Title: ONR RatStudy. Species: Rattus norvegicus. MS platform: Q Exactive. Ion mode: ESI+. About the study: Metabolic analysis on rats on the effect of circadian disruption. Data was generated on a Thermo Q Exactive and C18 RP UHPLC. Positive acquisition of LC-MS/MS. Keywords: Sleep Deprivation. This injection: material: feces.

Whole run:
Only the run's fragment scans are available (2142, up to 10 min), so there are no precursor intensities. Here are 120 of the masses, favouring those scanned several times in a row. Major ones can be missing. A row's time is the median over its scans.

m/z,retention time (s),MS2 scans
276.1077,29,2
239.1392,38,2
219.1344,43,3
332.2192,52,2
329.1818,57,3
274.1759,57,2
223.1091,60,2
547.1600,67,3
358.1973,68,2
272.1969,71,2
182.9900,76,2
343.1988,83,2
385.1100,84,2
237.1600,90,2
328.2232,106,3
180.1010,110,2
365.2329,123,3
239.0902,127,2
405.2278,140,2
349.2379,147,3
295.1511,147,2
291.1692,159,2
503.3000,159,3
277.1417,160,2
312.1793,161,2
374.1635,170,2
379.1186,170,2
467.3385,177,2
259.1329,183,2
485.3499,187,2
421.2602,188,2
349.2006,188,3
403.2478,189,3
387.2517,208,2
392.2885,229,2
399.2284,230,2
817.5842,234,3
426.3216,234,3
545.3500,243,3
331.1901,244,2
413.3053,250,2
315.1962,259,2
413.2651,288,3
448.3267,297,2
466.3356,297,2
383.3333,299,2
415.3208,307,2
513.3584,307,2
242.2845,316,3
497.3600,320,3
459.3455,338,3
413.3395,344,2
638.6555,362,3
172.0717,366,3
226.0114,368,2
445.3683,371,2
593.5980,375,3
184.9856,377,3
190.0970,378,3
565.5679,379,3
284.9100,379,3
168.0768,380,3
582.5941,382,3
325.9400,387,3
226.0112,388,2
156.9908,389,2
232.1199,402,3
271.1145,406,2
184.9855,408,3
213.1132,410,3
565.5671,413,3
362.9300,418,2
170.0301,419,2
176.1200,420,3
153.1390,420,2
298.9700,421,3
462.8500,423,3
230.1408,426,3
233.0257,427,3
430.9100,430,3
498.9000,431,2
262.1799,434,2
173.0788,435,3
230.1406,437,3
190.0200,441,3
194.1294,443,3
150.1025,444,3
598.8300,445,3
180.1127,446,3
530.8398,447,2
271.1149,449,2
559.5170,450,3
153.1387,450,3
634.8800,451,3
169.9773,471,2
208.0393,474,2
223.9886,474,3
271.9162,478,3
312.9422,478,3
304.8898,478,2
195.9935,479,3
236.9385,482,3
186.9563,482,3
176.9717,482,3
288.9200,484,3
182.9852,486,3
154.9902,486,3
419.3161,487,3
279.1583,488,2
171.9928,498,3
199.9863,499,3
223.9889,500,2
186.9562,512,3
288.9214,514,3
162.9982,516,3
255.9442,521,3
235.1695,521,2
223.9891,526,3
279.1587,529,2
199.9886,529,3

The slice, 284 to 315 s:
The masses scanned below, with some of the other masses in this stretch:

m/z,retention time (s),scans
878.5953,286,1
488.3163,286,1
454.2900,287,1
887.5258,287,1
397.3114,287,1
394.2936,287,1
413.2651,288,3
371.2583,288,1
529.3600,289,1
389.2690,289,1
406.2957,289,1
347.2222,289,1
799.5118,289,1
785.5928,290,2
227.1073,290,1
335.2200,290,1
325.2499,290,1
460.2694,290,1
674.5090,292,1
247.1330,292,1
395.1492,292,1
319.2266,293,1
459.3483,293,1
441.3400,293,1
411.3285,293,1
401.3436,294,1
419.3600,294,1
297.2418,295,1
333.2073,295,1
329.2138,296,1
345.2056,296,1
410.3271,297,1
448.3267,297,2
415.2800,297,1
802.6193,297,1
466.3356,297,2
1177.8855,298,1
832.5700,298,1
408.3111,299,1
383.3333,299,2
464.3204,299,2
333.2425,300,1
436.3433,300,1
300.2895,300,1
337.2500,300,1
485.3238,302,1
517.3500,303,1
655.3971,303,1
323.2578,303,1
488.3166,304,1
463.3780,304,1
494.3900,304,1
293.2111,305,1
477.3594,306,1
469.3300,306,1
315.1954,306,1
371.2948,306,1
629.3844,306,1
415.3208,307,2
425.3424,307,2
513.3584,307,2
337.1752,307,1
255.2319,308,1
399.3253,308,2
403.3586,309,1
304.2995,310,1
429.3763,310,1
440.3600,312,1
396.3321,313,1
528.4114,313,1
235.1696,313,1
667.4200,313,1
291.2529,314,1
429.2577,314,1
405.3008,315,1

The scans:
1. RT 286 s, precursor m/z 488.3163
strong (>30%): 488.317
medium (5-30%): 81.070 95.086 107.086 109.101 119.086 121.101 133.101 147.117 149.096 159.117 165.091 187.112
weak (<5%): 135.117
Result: Best ion formula, uncertain: C27H47NNaO3S+. Another ion of the same compound would help confirm this. Confidence 0.65.
Peak assignments: 81.070 C6H9+; 95.086 C7H11+; 107.086 C8H11+; 109.101 C8H13+; 119.086 C9H11+; 121.101 C9H13+; 133.101 C10H13+; 135.117 C10H15+; 147.117 C11H15+; 149.096 C10H13O+; 159.117 C12H15+; 165.091 C10H13O2+; 187.112 C13H15O+; 488.317 C27H47NNaO3S+ (precursor)

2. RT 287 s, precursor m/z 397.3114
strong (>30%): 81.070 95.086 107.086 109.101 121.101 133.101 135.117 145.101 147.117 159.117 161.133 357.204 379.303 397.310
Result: Composition C27H41O2+; not identified further. Confidence 1.00.
Chance of each structure: 3beta,7alpha-Dihydroxy-5-cholestenoate, CC(CCCC(C)C1CCC2C3C(O)C=C4CC(O)CCC4(C)C3CCC12C)C(=O)O as [M+H-2H2O]+: 22%; CC(CCCC(C)C1CCC2C3C=CC4=CC(O)CCC4(C)C3CCC12C)C(=O)O as [M+H-H2O]+: 4%; 3beta,4beta-dihydroxycholest-5-en-26-oate, CC(CCCC(C)C1CCC2C3CC=C4C(O)C(O)CCC4(C)C3CCC12C)C(=O)O as [M+H-2H2O]+: 4%; none of these: 70%
Peak assignments: 81.070 C6H9+; 95.086 C7H11+; 107.086 C8H11+; 109.101 C8H13+; 121.101 C9H13+; 133.101 C10H13+; 135.117 C10H15+; 145.101 C11H13+; 147.117 C11H15+; 159.117 C12H15+; 161.133 C12H17+; 397.310 C27H41O2+ (precursor)

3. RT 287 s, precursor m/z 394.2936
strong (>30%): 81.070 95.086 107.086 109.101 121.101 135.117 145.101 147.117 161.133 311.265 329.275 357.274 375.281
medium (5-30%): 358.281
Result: Best ion formula, uncertain: C23H40NO4+. Confidence 0.57.
Peak assignments: 81.070 C6H9+; 95.086 C7H11+; 107.086 C8H11+; 109.101 C8H13+; 121.101 C9H13+; 135.117 C10H15+; 145.101 C11H13+; 147.117 C11H15+; 161.133 C12H17+

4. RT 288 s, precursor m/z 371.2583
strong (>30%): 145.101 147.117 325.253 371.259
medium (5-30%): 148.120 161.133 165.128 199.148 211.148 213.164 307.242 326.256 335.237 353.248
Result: Composition C24H35O3+; not identified further. Confidence 1.00. Class: Steroids and steroid derivatives.
Peak assignments: 145.101 C11H13+; 147.117 C11H15+; 161.133 C12H17+; 165.128 C11H17O+; 199.148 C15H19+; 211.148 C16H19+; 213.164 C16H21+; 307.242 C23H31+; 325.253 C23H33O+; 335.237 C24H31O+; 353.248 C24H33O2+; 371.259 C24H35O3+ (precursor)

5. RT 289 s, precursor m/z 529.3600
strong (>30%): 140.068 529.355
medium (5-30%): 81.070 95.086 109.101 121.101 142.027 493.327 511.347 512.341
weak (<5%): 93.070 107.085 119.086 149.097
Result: Fragments with one fitting formula: 149.097 C10H13O+, 121.101 C9H13+, 119.086 C9H11+, 109.101 C8H13+, 95.086 C7H11+, 93.070 C7H9+, 81.070 C6H9+.

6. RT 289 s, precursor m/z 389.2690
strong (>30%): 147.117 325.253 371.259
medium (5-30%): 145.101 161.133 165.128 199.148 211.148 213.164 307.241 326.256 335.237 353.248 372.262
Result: Composition C24H37O4+; not identified further. Confidence 1.00.
Peak assignments: 145.101 C11H13+; 147.117 C11H15+; 161.133 C12H17+; 165.128 C11H17O+; 199.148 C15H19+; 211.148 C16H19+; 213.164 C16H21+; 307.241 C23H31+; 325.253 C23H33O+; 335.237 C24H31O+; 353.248 C24H33O2+; 371.259 C24H35O3+

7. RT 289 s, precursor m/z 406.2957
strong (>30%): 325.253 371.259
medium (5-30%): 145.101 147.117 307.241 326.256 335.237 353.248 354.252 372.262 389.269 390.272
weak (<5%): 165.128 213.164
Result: C24H40NO4+; most likely C24H36O4 as [M+NH4]+. No structure assigned. Confidence 0.98. Class: Steroids and steroid derivatives.
Chance of each structure for C24H36O4 [M+NH4]+: 3,12-Diketocholanic acid, CC(CCC(=O)O)C1CCC2C3CCC4CC(=O)CCC4(C)C3CC(=O)C12C: 45%; 3,7-Diketocholanic acid, CC(CCC(=O)O)C1CCC2C3C(=O)CC4CC(=O)CCC4(C)C3CCC12C: 7%; none of these: 48%
Peak assignments: 145.101 C11H13+; 147.117 C11H15+; 165.128 C11H17O+; 307.241 C23H31+; 325.253 C23H33O+; 335.237 C24H31O+; 353.248 C24H33O2+; 371.259 C24H35O3+; 389.269 C24H37O4+

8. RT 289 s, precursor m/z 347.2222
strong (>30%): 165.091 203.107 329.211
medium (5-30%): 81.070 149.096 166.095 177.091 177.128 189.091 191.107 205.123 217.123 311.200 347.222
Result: C21H31O4+; most likely C21H30O4 as [M+H]+. No structure assigned. Confidence 0.96.
Chance of each structure for C21H30O4 [M+H]+: Cc1c(C)c2c(c(C)c1O)C=CC(C)(CCCC(C)CCC(=O)O)O2 (in silico): 13%; none of these: 87%
Peak assignments: 81.070 C6H9+; 149.096 C10H13O+; 165.091 C10H13O2+; 177.091 C11H13O2+; 177.128 C12H17O+; 189.091 C12H13O2+; 191.107 C12H15O2+; 203.107 C13H15O2+; 205.123 C13H17O2+; 217.123 C14H17O2+; 311.200 C21H27O2+; 329.211 C21H29O3+; 347.222 C21H31O4+ (precursor)

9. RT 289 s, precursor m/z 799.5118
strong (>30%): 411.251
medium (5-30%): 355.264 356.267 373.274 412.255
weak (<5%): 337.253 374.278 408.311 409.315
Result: Comes out with scan 7, and the two masses fit one molecule, C24H36O4, as [M+NH4]+ there and [2M+Na]+ here. So this ion is probably C48H72NaO8+.
Peak assignments: 355.264 C24H35O2+; 373.274 C24H37O3+

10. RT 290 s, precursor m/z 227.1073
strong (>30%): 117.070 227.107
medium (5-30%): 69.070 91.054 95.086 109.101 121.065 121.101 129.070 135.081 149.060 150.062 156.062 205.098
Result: Best ion formula, uncertain: C15H15O2+. Confidence 0.66.
Chance of each structure for C15H14O2 [M+H]+: Pinosylvin methyl ether, COc1cc(O)cc(C=Cc2ccccc2)c1: 25%; 3-(1-phenylprop-2-enyl)benzene-1,2-diol, C=CC(c1ccccc1)c1cccc(O)c1O: 4%; 4-[(1S)-1-phenylprop-2-enyl]benzene-1,3-diol, C=CC(c1ccccc1)c1ccc(O)cc1O: 3%; none of these: 68%
Peak assignments: 69.070 C5H9+; 91.054 C7H7+; 95.086 C7H11+; 117.070 C9H9+; 121.065 C8H9O+; 129.070 C10H9+; 135.081 C9H11O+; 149.060 C9H9O2+; 227.107 C15H15O2+ (precursor)

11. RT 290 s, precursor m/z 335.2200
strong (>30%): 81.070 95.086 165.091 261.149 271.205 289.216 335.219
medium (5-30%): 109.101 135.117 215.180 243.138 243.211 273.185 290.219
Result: C20H31O4+; most likely C20H30O4 as [M+H]+. No structure assigned. Confidence 0.95.
Chance of each structure for C20H30O4 [M+H]+: Agathic acid, C=C1CCC2C(C)(C(=O)O)CCCC2(C)C1CCC(C)=CC(=O)O: 21%; CC1(C(=O)O)CCCC2(C)C3CCC4CC3(CCC12)CC4C(=O)O: 11%; none of these: 68%
Peak assignments: 81.070 C6H9+; 95.086 C7H11+; 109.101 C8H13+; 135.117 C10H15+; 165.091 C10H13O2+; 215.180 C16H23+; 243.211 C18H27+; 261.149 C16H21O3+; 271.205 C19H27O+; 273.185 C18H25O2+; 289.216 C19H29O2+; 335.219 C20H31O4+ (precursor)

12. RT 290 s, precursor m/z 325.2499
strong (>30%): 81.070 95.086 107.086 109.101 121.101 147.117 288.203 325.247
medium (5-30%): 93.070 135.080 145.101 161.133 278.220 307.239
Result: Formula candidates: C18H33N2O3+, score 0.36. Precursor loses H2O to 307.239. Fragments with one fitting formula: 161.133 C12H17+, 147.117 C11H15+, 145.101 C11H13+, 121.101 C9H13+, 109.101 C8H13+, 107.086 C8H11+, 95.086 C7H11+, 93.070 C7H9+, 81.070 C6H9+.

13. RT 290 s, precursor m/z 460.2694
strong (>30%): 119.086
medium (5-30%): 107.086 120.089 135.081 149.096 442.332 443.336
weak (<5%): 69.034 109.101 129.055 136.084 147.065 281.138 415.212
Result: C26H38NO6+; most likely C26H34O6 as [M+NH4]+. No structure assigned. This scan alone may not settle the call. Confidence 0.74.
Peak assignments: 107.086 C8H11+; 119.086 C9H11+; 135.081 C9H11O+; 149.096 C10H13O+

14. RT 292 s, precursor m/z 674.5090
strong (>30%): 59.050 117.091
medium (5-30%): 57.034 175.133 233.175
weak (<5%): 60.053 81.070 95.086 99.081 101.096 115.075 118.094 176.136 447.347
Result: [M+NH4]+ of C33H68O12: PPG (11), CC(O)COC(C)COC(C)COC(C)COC(C)COC(C)COC(C)COC(C)COC(C)COC(C)COC(C)CO. Confidence 0.94. Class: Organooxygen compounds.
Chance of each structure for C33H68O12 [M+NH4]+: PPG (11), CC(O)COC(C)COC(C)COC(C)COC(C)COC(C)COC(C)COC(C)COC(C)COC(C)COC(C)CO: 94%; none of these: 6%
Peak assignments: 57.034 C3H5O+; 59.050 C3H7O+; 115.075 C6H11O2+; 117.091 C6H13O2+; 175.133 C9H19O3+; 233.175 C12H25O4+

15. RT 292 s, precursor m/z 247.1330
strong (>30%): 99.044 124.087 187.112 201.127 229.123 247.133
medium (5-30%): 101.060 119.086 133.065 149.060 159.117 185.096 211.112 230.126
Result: Composition C15H19O3+; not identified further. Confidence 1.00.
Peak assignments: 99.044 C5H7O2+; 101.060 C5H9O2+; 119.086 C9H11+; 133.065 C9H9O+; 149.060 C9H9O2+; 159.117 C12H15+; 185.096 C13H13O+; 187.112 C13H15O+; 201.127 C14H17O+; 211.112 C15H15O+; 229.123 C15H17O2+; 247.133 C15H19O3+ (precursor)

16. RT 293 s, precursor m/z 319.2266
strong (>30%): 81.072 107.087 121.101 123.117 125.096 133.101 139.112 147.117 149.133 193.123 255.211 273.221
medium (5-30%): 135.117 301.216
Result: Composition C20H31O3+; not identified further. Confidence 1.00. Class: Prenol lipids.
Peak assignments: 121.101 C9H13+; 123.117 C9H15+; 125.096 C8H13O+; 133.101 C10H13+; 135.117 C10H15+; 139.112 C9H15O+; 147.117 C11H15+; 149.133 C11H17+; 193.123 C12H17O2+; 255.211 C19H27+; 273.221 C19H29O+; 301.216 C20H29O2+

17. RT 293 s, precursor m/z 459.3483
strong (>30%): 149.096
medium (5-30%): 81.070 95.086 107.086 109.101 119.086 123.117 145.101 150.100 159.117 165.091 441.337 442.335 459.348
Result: Best ion formula, uncertain: C29H47O4+. Confidence 0.52.
Peak assignments: 81.070 C6H9+; 95.086 C7H11+; 107.086 C8H11+; 109.101 C8H13+; 119.086 C9H11+; 123.117 C9H15+; 145.101 C11H13+; 149.096 C10H13O+; 159.117 C12H15+; 165.091 C10H13O2+; 441.337 C29H45O3+; 459.348 C29H47O4+ (precursor)

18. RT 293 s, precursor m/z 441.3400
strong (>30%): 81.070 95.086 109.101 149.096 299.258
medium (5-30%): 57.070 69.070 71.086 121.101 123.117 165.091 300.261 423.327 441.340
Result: Composition C29H45O3+; not identified further. Confidence 0.96.
Peak assignments: 57.070 C4H9+; 69.070 C5H9+; 71.086 C5H11+; 81.070 C6H9+; 95.086 C7H11+; 109.101 C8H13+; 121.101 C9H13+; 123.117 C9H15+; 149.096 C10H13O+; 165.091 C10H13O2+; 299.258 C18H35O3+; 423.327 C29H43O2+; 441.340 C29H45O3+ (precursor)

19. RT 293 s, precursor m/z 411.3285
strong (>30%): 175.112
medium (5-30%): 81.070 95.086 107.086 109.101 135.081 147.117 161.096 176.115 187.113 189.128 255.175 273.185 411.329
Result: Composition C28H43O2+; not identified further. Confidence 1.00. Class: Prenol lipids.
Peak assignments: 81.070 C6H9+; 95.086 C7H11+; 107.086 C8H11+; 109.101 C8H13+; 135.081 C9H11O+; 147.117 C11H15+; 161.096 C11H13O+; 175.112 C12H15O+; 187.113 C13H15O+; 189.128 C13H17O+; 255.175 C18H23O+; 273.185 C18H25O2+; 411.329 C28H43O2+ (precursor)

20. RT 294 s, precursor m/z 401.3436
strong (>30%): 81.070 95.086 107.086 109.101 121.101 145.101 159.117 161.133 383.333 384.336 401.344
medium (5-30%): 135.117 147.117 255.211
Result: Best ion formula, uncertain: C27H45O2+. Confidence 0.67.
Peak assignments: 81.070 C6H9+; 95.086 C7H11+; 107.086 C8H11+; 109.101 C8H13+; 121.101 C9H13+; 135.117 C10H15+; 145.101 C11H13+; 147.117 C11H15+; 159.117 C12H15+; 161.133 C12H17+; 255.211 C19H27+; 383.333 C27H43O+; 401.344 C27H45O2+ (precursor)

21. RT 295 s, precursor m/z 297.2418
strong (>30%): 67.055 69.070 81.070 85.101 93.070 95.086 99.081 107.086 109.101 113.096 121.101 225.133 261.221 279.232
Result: Composition C18H33O3+; not identified further. Confidence 1.00.
Peak assignments: 67.055 C5H7+; 69.070 C5H9+; 81.070 C6H9+; 85.101 C6H13+; 93.070 C7H9+; 95.086 C7H11+; 99.081 C6H11O+; 107.086 C8H11+; 109.101 C8H13+; 113.096 C7H13O+; 121.101 C9H13+; 261.221 C18H29O+; 279.232 C18H31O2+

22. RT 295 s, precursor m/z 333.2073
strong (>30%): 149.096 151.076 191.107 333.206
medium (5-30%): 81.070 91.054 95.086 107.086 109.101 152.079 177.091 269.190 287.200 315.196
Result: Composition C20H29O4+; not identified further. Confidence 1.00.
Peak assignments: 81.070 C6H9+; 91.054 C7H7+; 95.086 C7H11+; 107.086 C8H11+; 109.101 C8H13+; 149.096 C10H13O+; 151.076 C9H11O2+; 177.091 C11H13O2+; 191.107 C12H15O2+; 269.190 C19H25O+; 287.200 C19H27O2+; 315.196 C20H27O3+; 333.206 C20H29O4+ (precursor)

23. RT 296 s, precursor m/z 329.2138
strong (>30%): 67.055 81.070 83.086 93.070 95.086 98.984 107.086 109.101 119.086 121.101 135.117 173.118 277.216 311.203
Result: Formula only (level 4): ion C18H30FO4+; adduct uncertain.
Peak assignments: 67.055 C5H7+; 81.070 C6H9+; 83.086 C6H11+; 93.070 C7H9+; 95.086 C7H11+; 107.086 C8H11+; 109.101 C8H13+; 121.101 C9H13+; 135.117 C10H15+; 173.118 C9H17O3+; 277.216 C18H29O2+; 311.203 C18H28FO3+

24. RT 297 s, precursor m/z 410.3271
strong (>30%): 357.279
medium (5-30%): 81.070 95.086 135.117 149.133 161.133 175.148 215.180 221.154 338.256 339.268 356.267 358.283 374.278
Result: Putatively Deoxycholic acid (C24H40O4, [M+NH4]+): CC(CCC(=O)O)C1CCC2C3CCC4CC(O)CCC4(C)C3CC(O)C12C The spectrum does not separate it from ChenoDeoxyCholic acid (CC(CCC(=O)O)C1CCC2C3C(O)CC4CC(O)CCC4(C)C3CCC12C). Belongs to Lipids and lipid-like molecules / Steroids and steroid derivatives.
Peak assignments: 81.070 C6H9+; 95.086 C7H11+; 135.117 C10H15+; 149.133 C11H17+; 161.133 C12H17+; 175.148 C13H19+; 215.180 C16H23+; 221.154 C14H21O2+; 339.268 C24H35O+; 357.279 C24H37O2+

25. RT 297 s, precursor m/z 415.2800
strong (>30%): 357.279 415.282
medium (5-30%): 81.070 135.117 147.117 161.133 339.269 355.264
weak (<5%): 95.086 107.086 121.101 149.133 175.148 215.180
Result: Appears at about the same time as scan 24, and together they fit one molecule, C24H40O4, as [M+NH4]+ there and [M+Na]+ here. From this scan alone: Likely ChenoDeoxyCholic acid, CC(CCC(=O)O)C1CCC2C3C(O)CC4CC(O)CCC4(C)C3CCC12C or a close isomer (C24H40O4, [M+Na]+). Confidence 0.85. Class: Steroids and steroid derivatives.
Peak assignments: 81.070 C6H9+; 95.086 C7H11+; 107.086 C8H11+; 121.101 C9H13+; 135.117 C10H15+; 147.117 C11H15+; 149.133 C11H17+; 161.133 C12H17+; 175.148 C13H19+; 215.180 C16H23+; 339.269 C24H35O+; 355.264 C24H35O2+; 357.279 C24H37O2+; 415.282 C24H40NaO4+ (precursor)

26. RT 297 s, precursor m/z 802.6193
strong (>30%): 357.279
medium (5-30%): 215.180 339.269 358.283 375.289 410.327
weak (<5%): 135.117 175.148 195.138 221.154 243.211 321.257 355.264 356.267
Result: Elutes with scan 24, and together they fit one molecule, C24H40O4, as [M+NH4]+ there and [2M+NH4]+ here. The ion is then C48H84NO8+.
Peak assignments: 135.117 C10H15+; 195.138 C12H19O2+; 215.180 C16H23+; 221.154 C14H21O2+; 321.257 C24H33+; 339.269 C24H35O+; 357.279 C24H37O2+; 375.289 C24H39O3+; 410.327 C24H44NO4+

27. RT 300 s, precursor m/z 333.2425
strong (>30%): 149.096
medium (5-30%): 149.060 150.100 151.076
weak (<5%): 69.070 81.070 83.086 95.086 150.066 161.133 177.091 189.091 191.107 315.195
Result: Composition C21H33O3+; not identified further. Confidence 1.00.
Peak assignments: 149.060 C9H9O2+; 149.096 C10H13O+; 151.076 C9H11O2+; 177.091 C11H13O2+; 191.107 C12H15O2+

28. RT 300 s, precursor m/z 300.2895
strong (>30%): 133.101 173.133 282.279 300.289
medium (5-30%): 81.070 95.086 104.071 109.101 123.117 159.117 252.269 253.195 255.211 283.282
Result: Composition C18H38NO2+; not identified further. Confidence 0.99.
Chance of each structure for C18H37NO2 [M+H]+: 3-dehydro-sphinganine, CCCCCCCCCCCCCCCC(=O)C(N)CO: 7%; 2-hydroxyoctadecanamide, CCCCCCCCCCCCCCCCC(O)C(N)=O: 4%; none of these: 89%
Peak assignments: 81.070 C6H9+; 95.086 C7H11+; 104.071 C4H10NO2+; 109.101 C8H13+; 123.117 C9H15+; 133.101 C10H13+; 252.269 C17H34N+; 282.279 C18H36NO+; 300.289 C18H38NO2+ (precursor)

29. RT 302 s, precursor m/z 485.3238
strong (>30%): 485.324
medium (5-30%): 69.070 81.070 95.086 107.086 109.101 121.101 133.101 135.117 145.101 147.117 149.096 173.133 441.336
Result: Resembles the [M+H-H2O]+ spectrum of alisol A 24-acetate (CC(=O)OC(C(O)CC(C)C1=C2CC(O)C3C4(C)CCC(=O)C(C)(C)C4CCC3(C)C2(C)CC1)C(C)(C)O, m/z 515.3731); the precursor differs by -C2H6. That gives C30H45O5+. Treat the relationship as a lead only.
Peak assignments: 69.070 C5H9+; 81.070 C6H9+; 95.086 C7H11+; 107.086 C8H11+; 109.101 C8H13+; 121.101 C9H13+; 133.101 C10H13+; 135.117 C10H15+; 145.101 C11H13+; 147.117 C11H15+; 149.096 C10H13O+; 173.133 C13H17+; 485.324 C30H45O5+ (precursor)

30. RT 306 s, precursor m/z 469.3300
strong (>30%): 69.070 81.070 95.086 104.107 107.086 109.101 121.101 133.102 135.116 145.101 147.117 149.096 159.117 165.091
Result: Composition C30H45O4+; not identified further. Confidence 1.00. Class: Prenol lipids.
Peak assignments: 69.070 C5H9+; 81.070 C6H9+; 95.086 C7H11+; 107.086 C8H11+; 109.101 C8H13+; 121.101 C9H13+; 133.102 C10H13+; 135.116 C10H15+; 145.101 C11H13+; 147.117 C11H15+; 149.096 C10H13O+; 159.117 C12H15+; 165.091 C10H13O2+

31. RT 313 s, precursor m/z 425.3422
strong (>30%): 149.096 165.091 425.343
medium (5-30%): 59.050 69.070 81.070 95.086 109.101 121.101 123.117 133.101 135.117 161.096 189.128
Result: Composition C29H45O2+; not identified further. Confidence 1.00. Class: Prenol lipids.
Peak assignments: 59.050 C3H7O+; 69.070 C5H9+; 81.070 C6H9+; 95.086 C7H11+; 109.101 C8H13+; 121.101 C9H13+; 123.117 C9H15+; 133.101 C10H13+; 135.117 C10H15+; 149.096 C10H13O+; 161.096 C11H13O+; 165.091 C10H13O2+; 189.128 C13H17O+; 425.343 C29H45O2+ (precursor)

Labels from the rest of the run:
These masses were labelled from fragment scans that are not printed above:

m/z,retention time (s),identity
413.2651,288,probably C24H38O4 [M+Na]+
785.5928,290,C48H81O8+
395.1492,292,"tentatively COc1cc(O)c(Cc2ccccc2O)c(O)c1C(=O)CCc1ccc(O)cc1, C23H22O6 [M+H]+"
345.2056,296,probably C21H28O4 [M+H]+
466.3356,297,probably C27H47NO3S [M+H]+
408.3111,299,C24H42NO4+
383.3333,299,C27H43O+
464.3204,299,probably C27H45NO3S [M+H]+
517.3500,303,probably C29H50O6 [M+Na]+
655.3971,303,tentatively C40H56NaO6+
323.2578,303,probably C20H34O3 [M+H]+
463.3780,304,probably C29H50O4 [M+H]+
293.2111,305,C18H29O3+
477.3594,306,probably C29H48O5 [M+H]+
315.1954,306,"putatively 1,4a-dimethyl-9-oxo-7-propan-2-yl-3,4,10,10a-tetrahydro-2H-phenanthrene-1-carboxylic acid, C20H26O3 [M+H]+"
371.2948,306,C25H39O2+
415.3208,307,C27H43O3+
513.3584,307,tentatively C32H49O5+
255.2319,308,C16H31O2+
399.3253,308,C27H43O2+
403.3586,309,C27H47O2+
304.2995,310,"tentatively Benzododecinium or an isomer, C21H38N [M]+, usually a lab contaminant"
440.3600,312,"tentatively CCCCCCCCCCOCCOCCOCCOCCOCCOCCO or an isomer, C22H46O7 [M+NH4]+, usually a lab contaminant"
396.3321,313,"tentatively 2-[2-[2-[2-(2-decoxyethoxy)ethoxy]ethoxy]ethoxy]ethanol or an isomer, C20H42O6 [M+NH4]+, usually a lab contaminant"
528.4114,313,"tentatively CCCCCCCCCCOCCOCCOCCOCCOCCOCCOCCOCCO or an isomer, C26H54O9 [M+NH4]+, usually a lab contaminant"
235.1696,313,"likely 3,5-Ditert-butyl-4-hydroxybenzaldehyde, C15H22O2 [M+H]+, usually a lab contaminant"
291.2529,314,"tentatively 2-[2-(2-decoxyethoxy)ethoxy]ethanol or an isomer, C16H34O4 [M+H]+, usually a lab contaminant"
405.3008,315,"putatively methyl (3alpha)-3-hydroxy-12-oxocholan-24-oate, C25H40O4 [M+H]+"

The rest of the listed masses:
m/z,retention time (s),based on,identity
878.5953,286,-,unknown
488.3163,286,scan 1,tentatively C27H47NNaO3S+
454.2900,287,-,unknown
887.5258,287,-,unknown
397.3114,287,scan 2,C27H41O2+
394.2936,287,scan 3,tentatively C23H40NO4+
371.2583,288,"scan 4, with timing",probably [M+H-H2O]+ of the molecule that gives 406.2957 (C24H36O4)
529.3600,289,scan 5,unknown
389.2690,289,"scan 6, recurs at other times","C24H37O4+ (perhaps background, or a peak's tail)"
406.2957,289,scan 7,probably C24H36O4 [M+NH4]+
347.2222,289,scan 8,probably C21H30O4 [M+H]+
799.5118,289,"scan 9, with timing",probably [2M+Na]+ of the molecule that gives 406.2957 (C24H36O4)
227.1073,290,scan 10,tentatively C15H15O2+
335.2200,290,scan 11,probably C20H30O4 [M+H]+
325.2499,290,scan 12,unknown
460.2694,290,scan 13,probably C26H34O6 [M+NH4]+
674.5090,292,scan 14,"PPG (11), C33H68O12 [M+NH4]+, usually a lab contaminant"
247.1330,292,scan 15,C15H19O3+
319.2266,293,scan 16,C20H31O3+
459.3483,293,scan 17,tentatively C29H47O4+
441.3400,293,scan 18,C29H45O3+
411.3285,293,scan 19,C28H43O2+
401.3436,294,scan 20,tentatively C27H45O2+
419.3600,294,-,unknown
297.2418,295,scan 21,C18H33O3+
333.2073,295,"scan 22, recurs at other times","C20H29O4+ (perhaps background, or a peak's tail)"
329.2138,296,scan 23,C18H30FO4+
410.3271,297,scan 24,"putatively Deoxycholic acid or an isomer, C24H40O4 [M+NH4]+"
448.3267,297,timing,probably [M+H-H2O]+ of the molecule that gives 466.3356 (C27H47NO3S)
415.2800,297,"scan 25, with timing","likely ChenoDeoxyCholic acid or an isomer, C24H40O4 [M+Na]+, though it may just be [M+Na]+ of the molecule that gives 410.3271 (putatively Deoxycholic acid or an isomer)"
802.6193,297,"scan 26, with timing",probably [2M+NH4]+ of the molecule that gives 410.3271 (putatively Deoxycholic acid or an isomer)
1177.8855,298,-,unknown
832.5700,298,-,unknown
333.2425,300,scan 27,C21H33O3+
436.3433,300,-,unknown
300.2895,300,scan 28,C18H38NO2+
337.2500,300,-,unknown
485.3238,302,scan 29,C30H45O5+
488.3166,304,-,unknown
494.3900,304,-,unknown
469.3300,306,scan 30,C30H45O4+
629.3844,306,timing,probably [2M+H]+ of the molecule that gives 315.1954 (C20H26O3)
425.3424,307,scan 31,C29H45O2+
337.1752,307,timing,probably [M+Na]+ of the molecule that gives 315.1954 (C20H26O3)
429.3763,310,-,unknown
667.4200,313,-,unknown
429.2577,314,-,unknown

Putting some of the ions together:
- At 289 s, 3 masses probably come from one molecule, C24H36O4: 406.2957 [M+NH4]+, 371.2583 [M+H-H2O]+ and 799.5118 [2M+Na]+.
- At 297 s, 2 masses probably come from one molecule, putatively Deoxycholic acid or an isomer (C24H40O4): 410.3271 [M+NH4]+ and 802.6193 [2M+NH4]+.
- At 297 s, 2 masses probably come from one molecule, C27H47NO3S: 466.3356 [M+H]+ and 448.3267 [M+H-H2O]+.
- At 306 s, 3 masses probably come from one molecule, putatively 1,4a-dimethyl-9-oxo-7-propan-2-yl-3,4,10,10a-tetrahydro-2H-phenanthrene-1-carboxylic acid (C20H26O3): 315.1954 [M+H]+, 337.1752 [M+Na]+ and 629.3844 [2M+H]+.